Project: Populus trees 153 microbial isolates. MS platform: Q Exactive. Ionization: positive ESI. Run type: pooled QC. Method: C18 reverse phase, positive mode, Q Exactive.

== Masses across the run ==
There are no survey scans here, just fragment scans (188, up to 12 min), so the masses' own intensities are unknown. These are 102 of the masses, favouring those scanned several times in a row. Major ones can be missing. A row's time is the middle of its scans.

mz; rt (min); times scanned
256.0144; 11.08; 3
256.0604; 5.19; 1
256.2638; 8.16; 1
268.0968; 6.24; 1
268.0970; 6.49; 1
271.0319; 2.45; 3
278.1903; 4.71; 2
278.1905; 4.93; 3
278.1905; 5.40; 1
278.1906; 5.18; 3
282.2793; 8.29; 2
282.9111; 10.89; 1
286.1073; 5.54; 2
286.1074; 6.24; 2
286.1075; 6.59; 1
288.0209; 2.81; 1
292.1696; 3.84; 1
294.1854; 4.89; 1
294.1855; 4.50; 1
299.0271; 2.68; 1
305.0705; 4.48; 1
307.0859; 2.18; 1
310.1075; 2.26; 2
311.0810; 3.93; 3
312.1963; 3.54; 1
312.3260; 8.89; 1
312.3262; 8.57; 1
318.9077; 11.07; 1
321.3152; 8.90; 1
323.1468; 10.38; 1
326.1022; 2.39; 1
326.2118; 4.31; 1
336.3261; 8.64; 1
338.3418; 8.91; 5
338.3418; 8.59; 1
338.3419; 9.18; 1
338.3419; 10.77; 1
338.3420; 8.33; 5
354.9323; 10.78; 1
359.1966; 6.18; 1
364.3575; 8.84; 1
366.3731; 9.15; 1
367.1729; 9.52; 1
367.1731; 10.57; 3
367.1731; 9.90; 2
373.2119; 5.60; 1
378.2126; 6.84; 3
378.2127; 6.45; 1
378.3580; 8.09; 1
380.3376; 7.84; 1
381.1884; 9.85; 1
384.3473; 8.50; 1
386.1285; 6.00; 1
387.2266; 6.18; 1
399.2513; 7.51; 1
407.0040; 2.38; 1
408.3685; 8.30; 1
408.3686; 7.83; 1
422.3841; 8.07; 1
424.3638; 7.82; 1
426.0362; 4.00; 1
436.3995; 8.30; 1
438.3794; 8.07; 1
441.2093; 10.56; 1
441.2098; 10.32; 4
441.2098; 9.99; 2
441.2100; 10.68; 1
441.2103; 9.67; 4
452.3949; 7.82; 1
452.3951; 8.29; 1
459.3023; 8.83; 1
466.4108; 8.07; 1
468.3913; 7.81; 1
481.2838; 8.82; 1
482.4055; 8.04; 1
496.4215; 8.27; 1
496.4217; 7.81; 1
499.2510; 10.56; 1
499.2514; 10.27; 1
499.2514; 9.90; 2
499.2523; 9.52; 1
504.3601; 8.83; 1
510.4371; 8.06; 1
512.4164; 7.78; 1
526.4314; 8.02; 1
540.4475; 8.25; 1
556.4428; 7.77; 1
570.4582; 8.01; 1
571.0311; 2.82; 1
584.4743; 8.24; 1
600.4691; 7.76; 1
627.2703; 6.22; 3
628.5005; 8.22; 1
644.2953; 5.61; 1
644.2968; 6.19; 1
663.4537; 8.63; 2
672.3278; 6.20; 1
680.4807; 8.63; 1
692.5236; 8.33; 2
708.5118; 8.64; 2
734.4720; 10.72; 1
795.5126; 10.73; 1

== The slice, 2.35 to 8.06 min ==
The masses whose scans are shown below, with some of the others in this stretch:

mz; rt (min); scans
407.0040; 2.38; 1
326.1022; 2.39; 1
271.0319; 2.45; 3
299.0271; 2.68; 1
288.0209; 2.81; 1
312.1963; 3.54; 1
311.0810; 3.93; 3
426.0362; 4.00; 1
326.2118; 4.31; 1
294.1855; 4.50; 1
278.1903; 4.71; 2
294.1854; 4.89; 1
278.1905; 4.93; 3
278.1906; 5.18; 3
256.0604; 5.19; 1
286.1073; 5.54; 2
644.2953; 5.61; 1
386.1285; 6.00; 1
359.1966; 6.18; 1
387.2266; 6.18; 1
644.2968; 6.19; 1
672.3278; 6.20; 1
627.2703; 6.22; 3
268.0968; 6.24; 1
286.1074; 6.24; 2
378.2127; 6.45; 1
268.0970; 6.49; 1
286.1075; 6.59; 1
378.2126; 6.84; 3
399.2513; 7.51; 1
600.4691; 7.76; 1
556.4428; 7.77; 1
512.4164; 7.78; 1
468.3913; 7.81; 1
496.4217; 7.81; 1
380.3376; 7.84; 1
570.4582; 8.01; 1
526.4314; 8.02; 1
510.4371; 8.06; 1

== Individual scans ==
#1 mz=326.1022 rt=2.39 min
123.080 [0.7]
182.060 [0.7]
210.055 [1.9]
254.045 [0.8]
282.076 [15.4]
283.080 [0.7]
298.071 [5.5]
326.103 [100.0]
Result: Composition C18H16NO5+; not identified further.
Fragment ions:
326.103 = C18H16NO5+ precursor
298.071 = C16H12NO5+ (loss of C2H4)
282.076 = C16H12NO4+ (loss of C2H4O)
254.045 = C14H8NO4+ (loss of C4H8O)
210.055 = C13H8NO2+ (loss of C5H8O3)
182.060 = C12H8NO+ (loss of C6H8O4)
123.080 = C8H11O+

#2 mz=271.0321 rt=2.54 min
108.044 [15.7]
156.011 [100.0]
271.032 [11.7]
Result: C9H10N4O2S2, seen as [M+H]+; assigned to sulfamethizole, Cc1nnc(NS(=O)(=O)c2ccc(N)cc2)s1.
Fragment ions:
271.032 = C9H11N4O2S2+ precursor
156.011 = C6H6NO2S+ (loss of C3H5N3S)
108.044 = C6H6NO+ (loss of C3H5N3OS2)
Structure candidates for C9H10N4O2S2 [M+H]+, most likely first:
sulfamethizole, Cc1nnc(NS(=O)(=O)c2ccc(N)cc2)s1, p=0.93
not listed, p=0.07

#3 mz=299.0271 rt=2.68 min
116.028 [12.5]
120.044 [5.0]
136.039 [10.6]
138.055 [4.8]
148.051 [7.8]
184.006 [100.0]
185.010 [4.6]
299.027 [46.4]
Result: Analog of sulfamethizole (Cc1nnc(NS(=O)(=O)c2ccc(N)cc2)s1); mass difference +27.9949, +CO. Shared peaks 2, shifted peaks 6. Likely C10H10N4O3S2, observed as [M+H]+.
Fragment ions:
299.027 = C10H11N4O3S2+ precursor
184.006 = C7H6NO3S+ (loss of C3H5N3S)
148.051 = C7H6N3O+ (loss of C3H5NO2S2)
138.055 = C7H8NO2+ (loss of C3H3N3OS2)
136.039 = C7H6NO2+ (loss of C3H5N3OS2)
120.044 = C7H6NO+ (loss of C3H5N3O2S2)
116.028 = C3H6N3S+ (loss of C7H5NO3S)

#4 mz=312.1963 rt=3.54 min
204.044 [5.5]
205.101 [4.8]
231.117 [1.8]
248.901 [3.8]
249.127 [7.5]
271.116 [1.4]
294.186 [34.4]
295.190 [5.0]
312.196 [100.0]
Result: C20H26NO2+; most likely C20H25NO2 as [M+H]+. No structure assigned.
Fragment ions:
312.196 = C20H26NO2+ precursor
294.186 = C20H24NO+ (loss of H2O)
249.127 = C18H17O+
231.117 = C18H15+

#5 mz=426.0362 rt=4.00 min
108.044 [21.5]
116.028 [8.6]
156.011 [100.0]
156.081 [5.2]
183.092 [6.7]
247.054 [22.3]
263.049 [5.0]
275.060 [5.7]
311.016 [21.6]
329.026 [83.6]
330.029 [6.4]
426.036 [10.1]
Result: C15H16N5O4S3+; most likely C15H15N5O4S3 as [M+H]+. No structure assigned.
Fragment ions:
426.036 = C15H16N5O4S3+ precursor
311.016 = C12H11N2O4S2+ (loss of C3H5N3S)
275.060 = C12H11N4O2S+ (loss of C3H5NO2S2)
263.049 = C12H11N2O3S+ (loss of C3H5N3OS2)
247.054 = C12H11N2O2S+ (loss of C3H5N3O2S2)
156.081 = C11H10N+
156.011 = C6H6NO2S+
116.028 = C3H6N3S+
108.044 = C6H6NO+
Structure candidates for C15H15N5O4S3 [M+H]+, most likely first:
Cc1nnc(NS(=O)(=O)c2ccc(NS(=O)(=O)c3ccc(N)cc3)cc2)s1 (in silico), p=0.22
not listed, p=0.78

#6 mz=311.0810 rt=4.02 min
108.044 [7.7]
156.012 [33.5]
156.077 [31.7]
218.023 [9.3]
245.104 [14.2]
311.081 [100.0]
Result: [M+H]+, C12H14N4O4S, COc1cc(NS(=O)(=O)c2ccc(N)cc2)nc(OC)n1, Sulfadimethoxine [level 2].
Fragment ions:
311.081 = C12H15N4O4S+ precursor
245.104 = C12H13N4O2+ (loss of H2O2S)
218.023 = C6H8N3O4S+ (loss of C6H7N)
156.077 = C6H10N3O2+ (loss of C6H5NO2S)
156.012 = C6H6NO2S+ (loss of C6H9N3O2)
108.044 = C6H6NO+

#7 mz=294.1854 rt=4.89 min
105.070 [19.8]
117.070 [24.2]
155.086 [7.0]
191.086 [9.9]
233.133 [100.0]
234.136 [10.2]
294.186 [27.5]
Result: Composition C20H24NO+; not identified further.
Fragment ions:
294.186 = C20H24NO+ precursor
233.133 = C18H17+ (loss of C2H7NO)
191.086 = C15H11+ (loss of C5H13NO)
155.086 = C12H11+ (loss of C8H13NO)
117.070 = C9H9+ (loss of C11H15NO)
105.070 = C8H9+ (loss of C12H15NO)

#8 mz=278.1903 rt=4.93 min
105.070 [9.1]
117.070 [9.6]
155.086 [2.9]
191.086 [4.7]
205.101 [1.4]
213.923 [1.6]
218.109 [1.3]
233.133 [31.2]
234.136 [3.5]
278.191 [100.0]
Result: Neutral formula C20H23N ([M+H]+); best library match Amitriptyline, SMILES CN(C)CCC=C1c2ccccc2CCc2ccccc21. No standard was run, so an isomer is possible.
Fragment ions:
278.191 = C20H24N+ precursor
233.133 = C18H17+ (loss of C2H7N)
191.086 = C15H11+ (loss of C5H13N)
155.086 = C12H11+ (loss of C8H13N)
117.070 = C9H9+ (loss of C11H15N)
105.070 = C8H9+ (loss of C12H15N)

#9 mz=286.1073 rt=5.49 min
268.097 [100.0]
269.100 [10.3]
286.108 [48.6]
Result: C16H16NO4+; most likely C16H15NO4 as [M+H]+. No structure assigned.
Fragment ions:
286.108 = C16H16NO4+ precursor
268.097 = C16H14NO3+ (loss of H2O)

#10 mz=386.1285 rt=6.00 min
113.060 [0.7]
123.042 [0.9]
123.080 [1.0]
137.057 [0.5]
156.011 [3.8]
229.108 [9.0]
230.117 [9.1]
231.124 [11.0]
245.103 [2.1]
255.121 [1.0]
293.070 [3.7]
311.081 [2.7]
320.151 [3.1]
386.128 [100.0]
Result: C18H20N5O3S+; most likely C18H19N5O3S as [M+H]+. No structure assigned. Likely class: Benzene and substituted derivatives.
Fragment ions:
386.128 = C18H20N5O3S+ precursor
320.151 = C18H18N5O+ (loss of H2O2S)
293.070 = C12H13N4O3S+ (loss of C6H7N)
245.103 = C12H13N4O2+ (loss of C6H7NOS)
231.124 = C12H15N4O+ (loss of C6H5NO2S)
230.117 = C12H14N4O+•
229.108 = C12H13N4O+ (loss of C6H7NO2S)
156.011 = C6H6NO2S+
123.080 = C8H11O+
113.060 = C6H9O2+
Structure candidates for C18H19N5O3S [M+H]+, most likely first:
Nc1ccc(S(=O)(=O)Nc2nc3ccccc3nc2N2CCOCC2)cc1, p=0.11
not listed, p=0.89

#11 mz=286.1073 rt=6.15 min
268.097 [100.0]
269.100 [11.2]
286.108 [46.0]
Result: C16H16NO4+; most likely C16H15NO4 as [M+H]+. No structure assigned. Likely class: Benzene and substituted derivatives.
Fragment ions:
286.108 = C16H16NO4+ precursor
268.097 = C16H14NO3+ (loss of H2O)

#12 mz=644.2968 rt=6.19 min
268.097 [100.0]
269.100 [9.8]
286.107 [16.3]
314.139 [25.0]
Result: Composition C36H42N3O8+; not identified further. This ion alone may not settle the call.
Fragment ions:
314.139 = C18H20NO4+
286.107 = C16H16NO4+
268.097 = C16H14NO3+

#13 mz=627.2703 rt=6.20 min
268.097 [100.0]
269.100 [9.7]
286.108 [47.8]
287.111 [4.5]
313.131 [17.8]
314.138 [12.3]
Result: Composition C36H39N2O8+; not identified further.
Fragment ions:
313.131 = C18H19NO4+•
286.108 = C16H16NO4+
268.097 = C16H14NO3+

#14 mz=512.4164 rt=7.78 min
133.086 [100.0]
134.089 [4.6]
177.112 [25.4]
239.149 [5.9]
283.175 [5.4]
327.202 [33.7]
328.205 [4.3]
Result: C26H58NO8+; most likely C26H54O8 as [M+NH4]+. No structure assigned.
Fragment ions:
327.202 = C14H31O8+ (loss of C12H27N)
283.175 = C12H27O7+
239.149 = C10H23O6+
177.112 = C8H17O4+
133.086 = C6H13O3+
Structure candidates for C26H54O8 [M+NH4]+, most likely first:
Dodecylheptaglycol, CCCCCCCCCCCCOCCOCCOCCOCCOCCOCCOCCO, p=0.38
CCCCCCCCCCC(C)OCCOCCOCCOCCOCCOCCOCCO (in silico), p=0.04
CCCCCCCC(CCCC)OCCOCCOCCOCCOCCOCCOCCO, p=0.04
not listed, p=0.54

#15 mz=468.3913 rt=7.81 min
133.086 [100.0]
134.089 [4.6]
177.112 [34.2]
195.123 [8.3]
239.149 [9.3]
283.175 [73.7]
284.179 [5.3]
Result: C24H54NO7+; most likely C24H50O7 as [M+NH4]+. No structure assigned.
Fragment ions:
283.175 = C12H27O7+ (loss of C12H27N)
239.149 = C10H23O6+
195.123 = C8H19O5+

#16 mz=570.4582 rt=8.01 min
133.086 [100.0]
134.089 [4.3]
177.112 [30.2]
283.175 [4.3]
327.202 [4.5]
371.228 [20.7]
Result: C29H64NO9+; most likely C29H60O9 as [M+NH4]+. No structure assigned.
Fragment ions:
371.228 = C16H35O9+ (loss of C13H29N)
327.202 = C14H31O8+
283.175 = C12H27O7+
177.112 = C8H17O4+
133.086 = C6H13O3+
Structure candidates for C29H60O9 [M+NH4]+, most likely first:
CCCCCCCCCCCC(C)OCCOCCOCCOCCOCCOCCOCCOCCO, p=0.27
CCCCCCCCCCCCCOCCOCCOCCOCCOCCOCCOCCOCCO, p=0.18
not listed, p=0.55

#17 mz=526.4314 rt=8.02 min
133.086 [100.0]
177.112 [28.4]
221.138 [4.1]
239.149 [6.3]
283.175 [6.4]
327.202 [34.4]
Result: C27H60NO8+; most likely C27H56O8 as [M+NH4]+. No structure assigned.
Fragment ions:
327.202 = C14H31O8+ (loss of C13H29N)
283.175 = C12H27O7+
239.149 = C10H23O6+
Structure candidates for C27H56O8 [M+NH4]+, most likely first:
CCCCCCCCCCCCCOCCOCCOCCOCCOCCOCCOCCO, p=0.17
CCCCCCCCCCCC(C)OCCOCCOCCOCCOCCOCCOCCO (in silico), p=0.09
not listed, p=0.74

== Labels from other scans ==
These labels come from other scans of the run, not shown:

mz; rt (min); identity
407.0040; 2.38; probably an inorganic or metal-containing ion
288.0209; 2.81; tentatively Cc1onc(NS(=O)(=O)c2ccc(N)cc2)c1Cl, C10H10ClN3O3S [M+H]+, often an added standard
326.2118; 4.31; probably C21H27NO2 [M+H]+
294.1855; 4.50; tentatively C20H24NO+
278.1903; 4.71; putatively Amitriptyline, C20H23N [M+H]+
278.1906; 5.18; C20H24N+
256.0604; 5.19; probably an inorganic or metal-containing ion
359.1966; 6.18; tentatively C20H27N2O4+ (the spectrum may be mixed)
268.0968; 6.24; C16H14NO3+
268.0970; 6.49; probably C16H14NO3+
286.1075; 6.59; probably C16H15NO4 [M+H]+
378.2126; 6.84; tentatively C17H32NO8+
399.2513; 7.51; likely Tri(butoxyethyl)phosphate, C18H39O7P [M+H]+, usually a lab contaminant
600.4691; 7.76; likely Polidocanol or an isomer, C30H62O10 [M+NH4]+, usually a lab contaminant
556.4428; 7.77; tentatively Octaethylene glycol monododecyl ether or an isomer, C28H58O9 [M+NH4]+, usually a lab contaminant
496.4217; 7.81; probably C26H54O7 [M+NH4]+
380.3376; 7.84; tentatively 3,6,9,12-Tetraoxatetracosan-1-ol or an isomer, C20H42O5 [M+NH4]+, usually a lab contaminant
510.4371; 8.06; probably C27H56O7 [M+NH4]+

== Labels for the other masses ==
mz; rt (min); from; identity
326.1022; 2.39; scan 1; C18H16NO5+
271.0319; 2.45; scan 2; sulfamethizole, C9H10N4O2S2 [M+H]+, often an added standard
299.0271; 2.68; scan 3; probably C10H10N4O3S2 [M+H]+
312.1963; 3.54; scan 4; probably C20H25NO2 [M+H]+
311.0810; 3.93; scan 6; putatively Sulfadimethoxine, C12H14N4O4S [M+H]+, often an added standard
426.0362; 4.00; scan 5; probably C15H15N5O4S3 [M+H]+
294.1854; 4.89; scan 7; C20H24NO+
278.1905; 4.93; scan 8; putatively Amitriptyline, C20H23N [M+H]+
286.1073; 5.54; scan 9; probably C16H15NO4 [M+H]+
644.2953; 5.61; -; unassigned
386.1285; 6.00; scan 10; probably C18H19N5O3S [M+H]+
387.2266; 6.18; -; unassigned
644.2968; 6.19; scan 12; probably C36H42N3O8+
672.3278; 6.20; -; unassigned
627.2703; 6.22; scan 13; C36H39N2O8+
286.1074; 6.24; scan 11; probably C16H15NO4 [M+H]+
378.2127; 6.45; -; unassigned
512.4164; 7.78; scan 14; probably C26H54O8 [M+NH4]+, in a PEG-type series, so probably a contaminant
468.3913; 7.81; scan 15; probably C24H50O7 [M+NH4]+, in a PEG-type series, so probably a contaminant
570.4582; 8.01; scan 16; probably C29H60O9 [M+NH4]+
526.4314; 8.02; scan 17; probably C27H56O8 [M+NH4]+